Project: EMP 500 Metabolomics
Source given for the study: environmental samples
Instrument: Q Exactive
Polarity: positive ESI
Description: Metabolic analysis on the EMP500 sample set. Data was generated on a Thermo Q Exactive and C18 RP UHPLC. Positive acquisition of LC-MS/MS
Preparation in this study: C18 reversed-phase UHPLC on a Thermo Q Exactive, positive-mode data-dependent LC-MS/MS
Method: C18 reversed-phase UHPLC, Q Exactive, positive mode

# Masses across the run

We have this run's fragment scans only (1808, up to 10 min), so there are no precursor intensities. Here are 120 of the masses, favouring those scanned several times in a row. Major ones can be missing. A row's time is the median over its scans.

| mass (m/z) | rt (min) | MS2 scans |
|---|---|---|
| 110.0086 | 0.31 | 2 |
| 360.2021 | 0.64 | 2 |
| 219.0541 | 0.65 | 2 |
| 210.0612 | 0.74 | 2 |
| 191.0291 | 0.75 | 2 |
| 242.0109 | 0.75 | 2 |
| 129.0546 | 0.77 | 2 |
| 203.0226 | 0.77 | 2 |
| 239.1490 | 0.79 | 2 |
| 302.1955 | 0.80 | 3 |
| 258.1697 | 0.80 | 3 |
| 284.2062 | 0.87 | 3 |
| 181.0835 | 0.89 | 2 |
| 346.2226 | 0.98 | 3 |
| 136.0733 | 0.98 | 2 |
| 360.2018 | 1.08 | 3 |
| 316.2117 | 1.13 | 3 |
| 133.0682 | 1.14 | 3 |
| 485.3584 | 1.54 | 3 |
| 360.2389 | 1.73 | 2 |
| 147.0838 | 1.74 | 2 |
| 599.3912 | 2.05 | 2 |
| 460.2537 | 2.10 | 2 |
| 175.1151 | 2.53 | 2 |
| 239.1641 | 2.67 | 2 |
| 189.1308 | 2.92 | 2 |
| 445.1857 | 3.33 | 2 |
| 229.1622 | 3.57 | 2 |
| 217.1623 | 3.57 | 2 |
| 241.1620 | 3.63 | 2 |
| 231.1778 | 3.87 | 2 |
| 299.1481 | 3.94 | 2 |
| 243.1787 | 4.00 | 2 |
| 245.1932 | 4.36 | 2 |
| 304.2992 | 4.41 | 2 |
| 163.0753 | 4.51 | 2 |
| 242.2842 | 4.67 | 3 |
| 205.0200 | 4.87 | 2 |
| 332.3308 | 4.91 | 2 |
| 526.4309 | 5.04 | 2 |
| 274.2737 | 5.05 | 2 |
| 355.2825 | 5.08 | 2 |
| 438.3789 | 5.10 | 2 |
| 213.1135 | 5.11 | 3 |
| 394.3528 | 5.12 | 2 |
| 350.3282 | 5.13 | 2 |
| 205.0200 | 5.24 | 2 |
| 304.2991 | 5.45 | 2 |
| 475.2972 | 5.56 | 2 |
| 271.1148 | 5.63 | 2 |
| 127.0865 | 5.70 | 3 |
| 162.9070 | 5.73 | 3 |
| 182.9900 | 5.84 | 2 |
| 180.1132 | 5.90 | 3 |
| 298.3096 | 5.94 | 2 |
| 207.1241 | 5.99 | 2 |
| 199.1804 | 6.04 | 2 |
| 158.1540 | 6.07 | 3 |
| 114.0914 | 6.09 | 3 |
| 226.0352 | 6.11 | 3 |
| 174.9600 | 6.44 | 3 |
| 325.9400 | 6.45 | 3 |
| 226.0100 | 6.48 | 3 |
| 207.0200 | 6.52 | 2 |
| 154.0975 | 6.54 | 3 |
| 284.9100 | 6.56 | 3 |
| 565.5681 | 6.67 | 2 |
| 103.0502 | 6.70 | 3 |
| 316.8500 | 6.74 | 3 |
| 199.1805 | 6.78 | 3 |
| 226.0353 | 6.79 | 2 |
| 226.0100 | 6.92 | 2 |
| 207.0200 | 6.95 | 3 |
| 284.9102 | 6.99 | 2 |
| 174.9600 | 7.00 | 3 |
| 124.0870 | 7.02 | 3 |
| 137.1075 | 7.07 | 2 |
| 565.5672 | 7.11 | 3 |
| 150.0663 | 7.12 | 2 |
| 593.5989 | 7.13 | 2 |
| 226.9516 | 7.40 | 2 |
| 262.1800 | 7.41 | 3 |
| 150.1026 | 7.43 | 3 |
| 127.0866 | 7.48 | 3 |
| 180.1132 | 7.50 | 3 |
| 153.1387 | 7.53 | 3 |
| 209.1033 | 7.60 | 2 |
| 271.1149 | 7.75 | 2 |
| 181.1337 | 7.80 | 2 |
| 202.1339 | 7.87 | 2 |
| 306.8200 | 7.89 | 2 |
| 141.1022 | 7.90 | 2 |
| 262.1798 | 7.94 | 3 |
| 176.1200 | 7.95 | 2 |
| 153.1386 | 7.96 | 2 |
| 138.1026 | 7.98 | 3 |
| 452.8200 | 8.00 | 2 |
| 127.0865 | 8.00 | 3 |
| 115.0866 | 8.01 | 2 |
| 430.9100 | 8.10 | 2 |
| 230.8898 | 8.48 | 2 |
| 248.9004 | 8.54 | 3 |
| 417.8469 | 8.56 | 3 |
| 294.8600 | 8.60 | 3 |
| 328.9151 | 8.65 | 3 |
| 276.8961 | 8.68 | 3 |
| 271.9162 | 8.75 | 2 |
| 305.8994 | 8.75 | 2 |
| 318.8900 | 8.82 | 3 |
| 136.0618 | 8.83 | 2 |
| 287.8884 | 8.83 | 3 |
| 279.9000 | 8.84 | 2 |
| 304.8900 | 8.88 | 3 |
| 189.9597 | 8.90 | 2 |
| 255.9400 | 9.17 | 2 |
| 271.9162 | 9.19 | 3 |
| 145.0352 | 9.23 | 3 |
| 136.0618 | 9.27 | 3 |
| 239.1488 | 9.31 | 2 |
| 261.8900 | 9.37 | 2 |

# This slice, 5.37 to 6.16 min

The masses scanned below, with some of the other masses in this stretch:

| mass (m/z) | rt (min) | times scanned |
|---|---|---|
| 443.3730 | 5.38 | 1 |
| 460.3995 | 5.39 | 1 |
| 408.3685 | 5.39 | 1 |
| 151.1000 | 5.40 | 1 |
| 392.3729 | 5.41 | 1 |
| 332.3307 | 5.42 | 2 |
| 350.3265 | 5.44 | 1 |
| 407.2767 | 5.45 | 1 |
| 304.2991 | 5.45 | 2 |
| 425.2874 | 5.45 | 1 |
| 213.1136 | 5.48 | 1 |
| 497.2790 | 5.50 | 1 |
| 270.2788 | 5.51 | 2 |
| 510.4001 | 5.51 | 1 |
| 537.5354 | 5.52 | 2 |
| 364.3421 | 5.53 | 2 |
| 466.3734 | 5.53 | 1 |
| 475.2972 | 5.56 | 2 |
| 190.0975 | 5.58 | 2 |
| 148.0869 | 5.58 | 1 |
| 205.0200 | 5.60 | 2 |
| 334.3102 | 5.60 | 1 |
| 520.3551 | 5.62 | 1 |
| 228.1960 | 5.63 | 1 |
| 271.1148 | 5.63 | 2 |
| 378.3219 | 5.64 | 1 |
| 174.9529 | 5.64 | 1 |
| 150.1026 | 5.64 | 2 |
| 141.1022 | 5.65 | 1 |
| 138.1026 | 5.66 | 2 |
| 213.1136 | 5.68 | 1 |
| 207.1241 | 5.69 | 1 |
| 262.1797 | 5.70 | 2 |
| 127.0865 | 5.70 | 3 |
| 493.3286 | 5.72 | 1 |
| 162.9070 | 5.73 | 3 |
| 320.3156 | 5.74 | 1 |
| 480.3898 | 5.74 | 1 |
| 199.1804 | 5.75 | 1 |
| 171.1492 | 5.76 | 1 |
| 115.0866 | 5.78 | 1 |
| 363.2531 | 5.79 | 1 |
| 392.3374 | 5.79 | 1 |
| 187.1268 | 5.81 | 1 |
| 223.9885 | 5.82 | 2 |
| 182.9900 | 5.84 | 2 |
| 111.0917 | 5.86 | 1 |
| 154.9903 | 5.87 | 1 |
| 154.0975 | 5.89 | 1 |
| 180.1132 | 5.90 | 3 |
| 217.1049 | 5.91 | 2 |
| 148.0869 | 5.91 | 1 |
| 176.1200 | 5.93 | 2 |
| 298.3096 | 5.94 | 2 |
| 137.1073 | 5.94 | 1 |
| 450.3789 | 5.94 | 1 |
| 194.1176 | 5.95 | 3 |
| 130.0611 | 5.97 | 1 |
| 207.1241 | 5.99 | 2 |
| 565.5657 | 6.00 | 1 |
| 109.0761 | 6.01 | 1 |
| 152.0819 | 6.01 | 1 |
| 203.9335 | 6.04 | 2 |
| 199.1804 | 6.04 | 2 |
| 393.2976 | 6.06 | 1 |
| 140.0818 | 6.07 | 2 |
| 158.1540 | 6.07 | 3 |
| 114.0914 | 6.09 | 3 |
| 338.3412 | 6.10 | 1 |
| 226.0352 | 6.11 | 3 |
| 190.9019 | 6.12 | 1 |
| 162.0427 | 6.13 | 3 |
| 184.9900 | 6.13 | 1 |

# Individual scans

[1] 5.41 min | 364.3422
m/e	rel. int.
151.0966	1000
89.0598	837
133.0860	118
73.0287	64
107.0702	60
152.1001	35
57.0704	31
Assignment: Tentatively 2-[2-(2-tetradecoxyethoxy)ethoxy]ethanol, CCCCCCCCCCCCCCOCCOCCOCCO or a related isomer (C20H42O4, [M+NH4]+). Likely class: Organooxygen compounds.
Peak formulas, by exact mass: 151.0966: C6H15O4+; 107.0702: C4H11O3+; 73.0287: C3H5O2+

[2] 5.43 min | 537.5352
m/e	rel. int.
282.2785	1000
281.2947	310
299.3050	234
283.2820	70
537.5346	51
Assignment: Tentatively N-[2-(hexadecanoylamino)ethyl]hexadecanamide, CCCCCCCCCCCCCCCC(=O)NCCNC(=O)CCCCCCCCCCCCCCC or a related isomer (C34H68N2O2, [M+H]+). Likely class: Fatty Acyls.
Peak formulas, by exact mass: 537.5346: C34H69N2O2+ precursor; 299.3050: C18H39N2O+; 282.2785: C18H36NO+; 281.2947: C18H37N2+

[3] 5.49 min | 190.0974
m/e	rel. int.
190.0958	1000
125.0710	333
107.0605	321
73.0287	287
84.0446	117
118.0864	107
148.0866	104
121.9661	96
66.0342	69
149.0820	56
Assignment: Neutral losses: C2H2O to 148.0866. Small ions: 148.0866 C8H10N3+, 107.0605 C6H7N2+, 84.0446 C4H6NO+, 66.0342 C4H4N+.

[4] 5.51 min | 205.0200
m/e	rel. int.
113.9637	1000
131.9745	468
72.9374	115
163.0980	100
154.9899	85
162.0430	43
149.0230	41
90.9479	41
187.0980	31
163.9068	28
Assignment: Likely inorganic or metal-containing ion.

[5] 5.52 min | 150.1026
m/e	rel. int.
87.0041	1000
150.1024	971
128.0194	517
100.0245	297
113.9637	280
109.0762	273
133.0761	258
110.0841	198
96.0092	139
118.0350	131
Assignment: Ion formula C8H12N3+; adduct and structure open. A better scan would help confirm this.

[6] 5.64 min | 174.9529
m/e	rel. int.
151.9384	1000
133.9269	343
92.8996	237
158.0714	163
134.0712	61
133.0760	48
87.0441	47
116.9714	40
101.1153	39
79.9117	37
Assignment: Likely inorganic or metal-containing ion.

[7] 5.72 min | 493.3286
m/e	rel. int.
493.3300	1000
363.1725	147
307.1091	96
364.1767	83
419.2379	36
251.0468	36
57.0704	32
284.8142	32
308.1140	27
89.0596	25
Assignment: Small ions: 89.0596 C4H9O2+, 57.0704 C4H9+.

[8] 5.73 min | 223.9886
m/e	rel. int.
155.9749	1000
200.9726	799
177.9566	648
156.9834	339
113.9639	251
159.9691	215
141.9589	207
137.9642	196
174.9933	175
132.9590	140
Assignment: Likely inorganic or metal-containing ion.

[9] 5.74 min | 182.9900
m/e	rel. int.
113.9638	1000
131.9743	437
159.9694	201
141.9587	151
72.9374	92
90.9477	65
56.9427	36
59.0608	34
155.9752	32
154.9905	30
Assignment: Likely inorganic or metal-containing ion.

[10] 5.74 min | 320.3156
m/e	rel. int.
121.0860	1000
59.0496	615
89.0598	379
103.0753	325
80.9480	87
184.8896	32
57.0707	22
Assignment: [M+NH4]+ of C18H38O3; probably 1-[2-(2-methoxyethoxy)ethoxy]tridecane, CCCCCCCCCCCCCOCCOCCOC or a near isomer. Likely class: Organooxygen compounds.
Peak formulas, by exact mass: 121.0860: C5H13O3+; 103.0753: C5H11O2+; 59.0496: C3H7O+

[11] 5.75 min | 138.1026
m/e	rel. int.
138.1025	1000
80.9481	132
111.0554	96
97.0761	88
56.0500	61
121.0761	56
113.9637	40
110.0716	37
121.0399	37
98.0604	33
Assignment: Ion formula probably C7H12N3+.

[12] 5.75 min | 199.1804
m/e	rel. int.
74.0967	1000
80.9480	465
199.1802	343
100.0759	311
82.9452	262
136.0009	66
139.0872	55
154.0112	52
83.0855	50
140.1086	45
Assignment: Likely formula C11H22N2O ([M+H]+, ion C11H23N2O+).
Peak formulas, by exact mass: 199.1802: C11H23N2O+ precursor; 100.0759: C5H10NO+ (loss of C6H13N); 83.0855: C6H11+; 74.0967: C4H12N+
Ranked candidates for C11H22N2O [M+H]+: 0.34 3-cyclohexyl-1,1-diethylurea, CCN(CC)C(=O)NC1CCCCC1; 0.66 other

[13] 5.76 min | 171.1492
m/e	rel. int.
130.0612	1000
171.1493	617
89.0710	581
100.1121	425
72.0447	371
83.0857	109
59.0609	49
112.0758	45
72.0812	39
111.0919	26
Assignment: Likely formula C9H18N2O ([M+H]+, ion C9H19N2O+).
Peak formulas, by exact mass: 171.1493: C9H19N2O+ precursor; 112.0758: C6H10NO+ (loss of C3H9N); 100.1121: C6H14N+ (loss of C3H5NO); 89.0710: C3H9N2O+ (loss of C6H10); 83.0857: C6H11+ (loss of C3H8N2O); 72.0447: C3H6NO+ (loss of C6H13N); 59.0609: C2H7N2+

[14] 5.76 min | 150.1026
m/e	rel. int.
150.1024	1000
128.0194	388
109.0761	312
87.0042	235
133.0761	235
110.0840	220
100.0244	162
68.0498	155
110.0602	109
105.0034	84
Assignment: Ion formula C8H12N3+; adduct and structure open. A better scan would help confirm this.

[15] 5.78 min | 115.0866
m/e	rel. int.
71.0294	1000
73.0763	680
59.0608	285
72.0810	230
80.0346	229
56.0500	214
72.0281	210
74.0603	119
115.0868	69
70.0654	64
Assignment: Likely formula C5H10N2O ([M+H]+, ion C5H11N2O+).
Peak formulas, by exact mass: 115.0868: C5H11N2O+ precursor; 74.0603: C3H8NO+ (loss of C2H3N); 73.0763: C3H9N2+ (loss of C2H2O); 72.0810: C4H10N+ (loss of HNCO); 70.0654: C4H8N+ (loss of CH3NO); 59.0608: C2H7N2+ (loss of C3H4O); 56.0500: C3H6N+ (loss of C2H5NO)
Ranked candidates for C5H10N2O [M+H]+: 0.06 N-(1-aminopropylidene)acetamide, CCC(N)=NC(C)=O; 0.05 N-ethanimidoyl-N-methylacetamide, CC(=N)N(C)C(C)=O; 0.89 other

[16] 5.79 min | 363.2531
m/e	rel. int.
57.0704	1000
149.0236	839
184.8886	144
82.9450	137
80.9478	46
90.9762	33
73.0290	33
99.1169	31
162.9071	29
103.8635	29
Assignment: Ion formula probably C22H35O4+.
Peak formulas, by exact mass: 149.0236: C8H5O3+; 57.0704: C4H9+
Ranked candidates for C22H34O4 [M+H]+: 0.24 Diisoheptyl phthalate, CC(C)CCCCOC(=O)c1ccccc1C(=O)OCCCCC(C)C; 0.07 Diheptyl phthalate, CCCCCCCOC(=O)c1ccccc1C(=O)OCCCCCCC; 0.69 other

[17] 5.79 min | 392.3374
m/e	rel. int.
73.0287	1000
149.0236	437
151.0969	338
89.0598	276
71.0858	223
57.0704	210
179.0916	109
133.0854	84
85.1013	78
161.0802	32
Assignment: Likely formula C21H42O5 ([M+NH4]+, ion C21H46NO5+).
Peak formulas, by exact mass: 179.0916: C7H15O5+; 151.0969: C6H15O4+; 85.1013: C6H13+; 73.0287: C3H5O2+; 71.0858: C5H11+; 57.0704: C4H9+
Ranked candidates for C21H42O5 [M+NH4]+: 0.19 CCCCCCCCCCCCCCOCCOCCOCCOC=O (in silico); 0.81 other

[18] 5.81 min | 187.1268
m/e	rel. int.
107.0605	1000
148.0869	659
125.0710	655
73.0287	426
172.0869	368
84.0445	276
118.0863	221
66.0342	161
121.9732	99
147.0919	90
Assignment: No annotation.

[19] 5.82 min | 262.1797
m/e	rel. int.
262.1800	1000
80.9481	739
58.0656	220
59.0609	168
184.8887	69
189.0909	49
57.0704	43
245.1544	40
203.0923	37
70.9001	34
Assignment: Ion formula probably C16H24NO2+. A better scan would help confirm this.

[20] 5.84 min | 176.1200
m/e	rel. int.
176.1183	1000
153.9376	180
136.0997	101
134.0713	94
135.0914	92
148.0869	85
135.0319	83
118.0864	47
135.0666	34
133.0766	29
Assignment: Small ions: 148.0869 C8H10N3+, 134.0713 C7H8N3+, 133.0766 C8H9N2+.

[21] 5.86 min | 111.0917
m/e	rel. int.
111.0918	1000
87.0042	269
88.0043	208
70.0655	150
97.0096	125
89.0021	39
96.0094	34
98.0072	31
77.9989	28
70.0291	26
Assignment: Ion formula C6H11N2+; adduct and structure open. A better scan would help confirm this.

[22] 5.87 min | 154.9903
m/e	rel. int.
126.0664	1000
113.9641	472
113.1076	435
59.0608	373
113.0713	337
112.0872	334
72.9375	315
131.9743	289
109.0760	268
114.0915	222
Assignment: Reads as iron adduct ion (FeC4H7N2O+).

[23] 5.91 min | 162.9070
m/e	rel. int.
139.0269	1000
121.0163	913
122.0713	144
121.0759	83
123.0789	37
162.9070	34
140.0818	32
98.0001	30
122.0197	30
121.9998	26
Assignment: No annotation.

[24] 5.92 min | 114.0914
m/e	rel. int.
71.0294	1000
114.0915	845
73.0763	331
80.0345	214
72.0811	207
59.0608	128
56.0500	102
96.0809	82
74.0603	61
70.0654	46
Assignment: Ion formula probably C6H12NO+. Some main peaks are unassigned, so the spectrum may be mixed.

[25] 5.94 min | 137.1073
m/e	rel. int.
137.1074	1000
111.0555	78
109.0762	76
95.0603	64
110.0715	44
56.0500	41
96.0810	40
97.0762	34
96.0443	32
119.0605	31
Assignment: Ion formula C8H13N2+; adduct and structure open.
Peak formulas, by exact mass: 137.1074: C8H13N2+ precursor; 109.0762: C6H9N2+ (loss of C2H4); 97.0762: C5H9N2+ (loss of C3H4); 96.0810: C6H10N+ (loss of C2H3N); 95.0603: C5H7N2+ (loss of C3H6); 56.0500: C3H6N+ (loss of C5H7N)

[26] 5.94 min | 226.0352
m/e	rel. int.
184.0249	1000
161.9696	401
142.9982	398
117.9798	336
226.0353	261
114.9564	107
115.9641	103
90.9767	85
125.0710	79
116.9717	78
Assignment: Likely inorganic or metal-containing ion. A better scan would help confirm this.

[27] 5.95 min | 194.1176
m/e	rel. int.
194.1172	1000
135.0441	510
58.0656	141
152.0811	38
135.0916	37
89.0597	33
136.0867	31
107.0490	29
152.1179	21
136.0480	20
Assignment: Likely formula C11H15NO2 ([M+H]+, ion C11H16NO2+). A better scan would help confirm this.
Peak formulas, by exact mass: 194.1172: C11H16NO2+ precursor; 135.0441: C8H7O2+ (loss of C3H9N); 107.0490: C7H7O+ (loss of C4H9NO); 58.0656: C3H8N+

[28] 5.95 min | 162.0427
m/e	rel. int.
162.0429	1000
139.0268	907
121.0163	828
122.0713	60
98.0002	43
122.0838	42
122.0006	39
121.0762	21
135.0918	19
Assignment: Reads as calcium adduct ion (CaC2H10N4O2+).

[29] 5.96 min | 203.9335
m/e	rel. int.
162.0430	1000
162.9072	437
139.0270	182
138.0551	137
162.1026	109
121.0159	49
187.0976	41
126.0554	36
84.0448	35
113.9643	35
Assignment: No annotation.

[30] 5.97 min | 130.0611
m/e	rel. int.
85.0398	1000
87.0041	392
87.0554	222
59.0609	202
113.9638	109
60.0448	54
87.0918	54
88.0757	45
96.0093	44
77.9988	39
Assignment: Likely formula C4H7N3O2 ([M+H]+, ion C4H8N3O2+).
Peak formulas, by exact mass: 87.0554: C3H7N2O+ (loss of HNCO); 85.0398: C3H5N2O+ (loss of CH3NO); 60.0448: C2H6NO+ (loss of C2H2N2O); 59.0609: C2H7N2+ (loss of C2HNO2)

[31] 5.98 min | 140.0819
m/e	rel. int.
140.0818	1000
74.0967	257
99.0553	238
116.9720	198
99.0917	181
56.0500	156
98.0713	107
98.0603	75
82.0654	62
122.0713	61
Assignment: Ion formula C6H10N3O+; adduct and structure open.
Peak formulas, by exact mass: 140.0818: C6H10N3O+ precursor; 122.0713: C6H8N3+ (loss of H2O); 99.0553: C4H7N2O+ (loss of C2H3N); 98.0713: C4H8N3+ (loss of C2H2O); 98.0603: C5H8NO+ (loss of CH2N2); 82.0654: C5H8N+ (loss of CH2N2O); 56.0500: C3H6N+ (loss of C3H4N2O)

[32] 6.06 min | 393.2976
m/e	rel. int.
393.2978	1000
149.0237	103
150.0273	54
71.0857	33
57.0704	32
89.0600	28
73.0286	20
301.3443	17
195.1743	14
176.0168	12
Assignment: Likely formula C22H42O4 ([M+Na]+, ion C22H42NaO4+).

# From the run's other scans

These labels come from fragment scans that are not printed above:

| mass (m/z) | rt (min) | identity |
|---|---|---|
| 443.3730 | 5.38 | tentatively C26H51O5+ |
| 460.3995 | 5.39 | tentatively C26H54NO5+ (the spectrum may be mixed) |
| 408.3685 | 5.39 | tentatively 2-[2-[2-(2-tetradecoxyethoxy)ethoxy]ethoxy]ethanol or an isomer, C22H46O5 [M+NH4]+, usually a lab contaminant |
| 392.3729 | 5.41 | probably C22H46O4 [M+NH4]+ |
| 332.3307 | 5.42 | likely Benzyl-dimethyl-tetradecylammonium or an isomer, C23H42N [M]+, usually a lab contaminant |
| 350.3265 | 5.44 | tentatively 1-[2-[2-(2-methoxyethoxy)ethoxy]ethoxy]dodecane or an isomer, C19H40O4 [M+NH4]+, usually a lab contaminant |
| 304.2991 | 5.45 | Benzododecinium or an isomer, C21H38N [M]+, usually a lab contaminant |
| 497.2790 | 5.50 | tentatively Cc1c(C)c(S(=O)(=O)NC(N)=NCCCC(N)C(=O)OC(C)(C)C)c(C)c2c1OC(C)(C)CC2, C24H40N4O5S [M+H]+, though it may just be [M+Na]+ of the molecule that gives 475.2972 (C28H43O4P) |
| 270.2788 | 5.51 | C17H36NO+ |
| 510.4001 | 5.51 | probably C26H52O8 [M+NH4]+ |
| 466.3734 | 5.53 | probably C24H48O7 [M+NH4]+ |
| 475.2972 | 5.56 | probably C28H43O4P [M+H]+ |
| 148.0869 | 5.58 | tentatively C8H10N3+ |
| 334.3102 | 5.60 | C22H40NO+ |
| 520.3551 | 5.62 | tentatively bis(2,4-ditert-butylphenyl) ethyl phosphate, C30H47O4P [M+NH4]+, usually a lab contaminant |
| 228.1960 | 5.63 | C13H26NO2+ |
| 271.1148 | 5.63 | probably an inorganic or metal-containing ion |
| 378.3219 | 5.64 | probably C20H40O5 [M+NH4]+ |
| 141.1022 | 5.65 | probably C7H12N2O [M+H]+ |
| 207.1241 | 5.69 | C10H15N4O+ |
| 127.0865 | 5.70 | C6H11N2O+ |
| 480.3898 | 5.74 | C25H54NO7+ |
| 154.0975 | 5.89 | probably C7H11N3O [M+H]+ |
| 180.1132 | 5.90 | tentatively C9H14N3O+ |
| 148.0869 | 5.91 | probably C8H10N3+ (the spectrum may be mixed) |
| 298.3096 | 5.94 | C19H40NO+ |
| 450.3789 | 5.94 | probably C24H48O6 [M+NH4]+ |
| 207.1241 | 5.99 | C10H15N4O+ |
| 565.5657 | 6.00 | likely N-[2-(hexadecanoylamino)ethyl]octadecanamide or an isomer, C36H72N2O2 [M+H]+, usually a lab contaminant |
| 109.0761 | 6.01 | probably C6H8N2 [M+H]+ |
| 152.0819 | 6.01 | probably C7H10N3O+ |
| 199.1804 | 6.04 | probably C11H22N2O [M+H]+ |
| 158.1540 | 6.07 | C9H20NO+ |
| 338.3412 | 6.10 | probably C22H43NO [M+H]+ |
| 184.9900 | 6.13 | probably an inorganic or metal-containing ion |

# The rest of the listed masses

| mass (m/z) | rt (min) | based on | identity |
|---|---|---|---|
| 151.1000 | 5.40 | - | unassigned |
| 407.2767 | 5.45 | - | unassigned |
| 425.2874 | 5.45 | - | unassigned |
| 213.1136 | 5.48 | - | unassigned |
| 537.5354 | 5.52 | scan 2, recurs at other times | tentatively N-[2-(hexadecanoylamino)ethyl]hexadecanamide or an isomer, C34H68N2O2 [M+H]+, usually a lab contaminant (perhaps background, or a peak's tail) |
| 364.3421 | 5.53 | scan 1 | tentatively 2-[2-(2-tetradecoxyethoxy)ethoxy]ethanol or an isomer, C20H42O4 [M+NH4]+, usually a lab contaminant |
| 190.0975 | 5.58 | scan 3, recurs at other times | unassigned (perhaps background, or a peak's tail) |
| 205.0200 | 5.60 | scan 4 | probably an inorganic or metal-containing ion |
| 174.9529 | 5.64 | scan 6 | probably an inorganic or metal-containing ion |
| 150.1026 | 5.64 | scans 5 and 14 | probably C8H12N3+ |
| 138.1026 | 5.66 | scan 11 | tentatively C7H12N3+ |
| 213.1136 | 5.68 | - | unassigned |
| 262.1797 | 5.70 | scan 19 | tentatively C16H24NO2+ |
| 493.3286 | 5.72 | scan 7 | unassigned |
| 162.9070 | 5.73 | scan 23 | unassigned |
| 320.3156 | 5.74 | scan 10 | likely 1-[2-(2-methoxyethoxy)ethoxy]tridecane or an isomer, C18H38O3 [M+NH4]+, though it lies in a PEG-type series |
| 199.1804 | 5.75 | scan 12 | probably C11H22N2O [M+H]+ |
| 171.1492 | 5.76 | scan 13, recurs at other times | probably C9H18N2O [M+H]+ (perhaps background, or a peak's tail) |
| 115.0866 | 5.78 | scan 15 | probably C5H10N2O [M+H]+ |
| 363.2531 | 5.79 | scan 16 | tentatively C22H35O4+ |
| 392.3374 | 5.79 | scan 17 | probably C21H42O5 [M+NH4]+ |
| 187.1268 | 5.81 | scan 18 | unassigned |
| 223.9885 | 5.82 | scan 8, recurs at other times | probably an inorganic or metal-containing ion (perhaps background, or a peak's tail) |
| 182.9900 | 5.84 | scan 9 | probably an inorganic or metal-containing ion |
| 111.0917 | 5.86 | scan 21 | probably C6H11N2+ |
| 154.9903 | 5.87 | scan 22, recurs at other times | probably an iron adduct ion (perhaps background, or a peak's tail) |
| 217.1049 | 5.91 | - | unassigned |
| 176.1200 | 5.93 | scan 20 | unassigned |
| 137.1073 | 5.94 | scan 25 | C8H13N2+ |
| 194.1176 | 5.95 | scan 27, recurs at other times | probably C11H15NO2 [M+H]+ (perhaps background, or a peak's tail) |
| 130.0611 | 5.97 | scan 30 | probably C4H7N3O2 [M+H]+ |
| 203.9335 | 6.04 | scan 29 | unassigned |
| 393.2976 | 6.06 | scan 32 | probably C22H42O4 [M+Na]+ |
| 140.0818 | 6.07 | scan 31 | C6H10N3O+ |
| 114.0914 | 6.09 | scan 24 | tentatively C6H12NO+ (the spectrum may be mixed) |
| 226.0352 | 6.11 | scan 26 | probably an inorganic or metal-containing ion |
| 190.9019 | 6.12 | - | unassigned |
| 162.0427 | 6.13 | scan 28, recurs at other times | probably a calcium adduct ion (perhaps background, or a peak's tail) |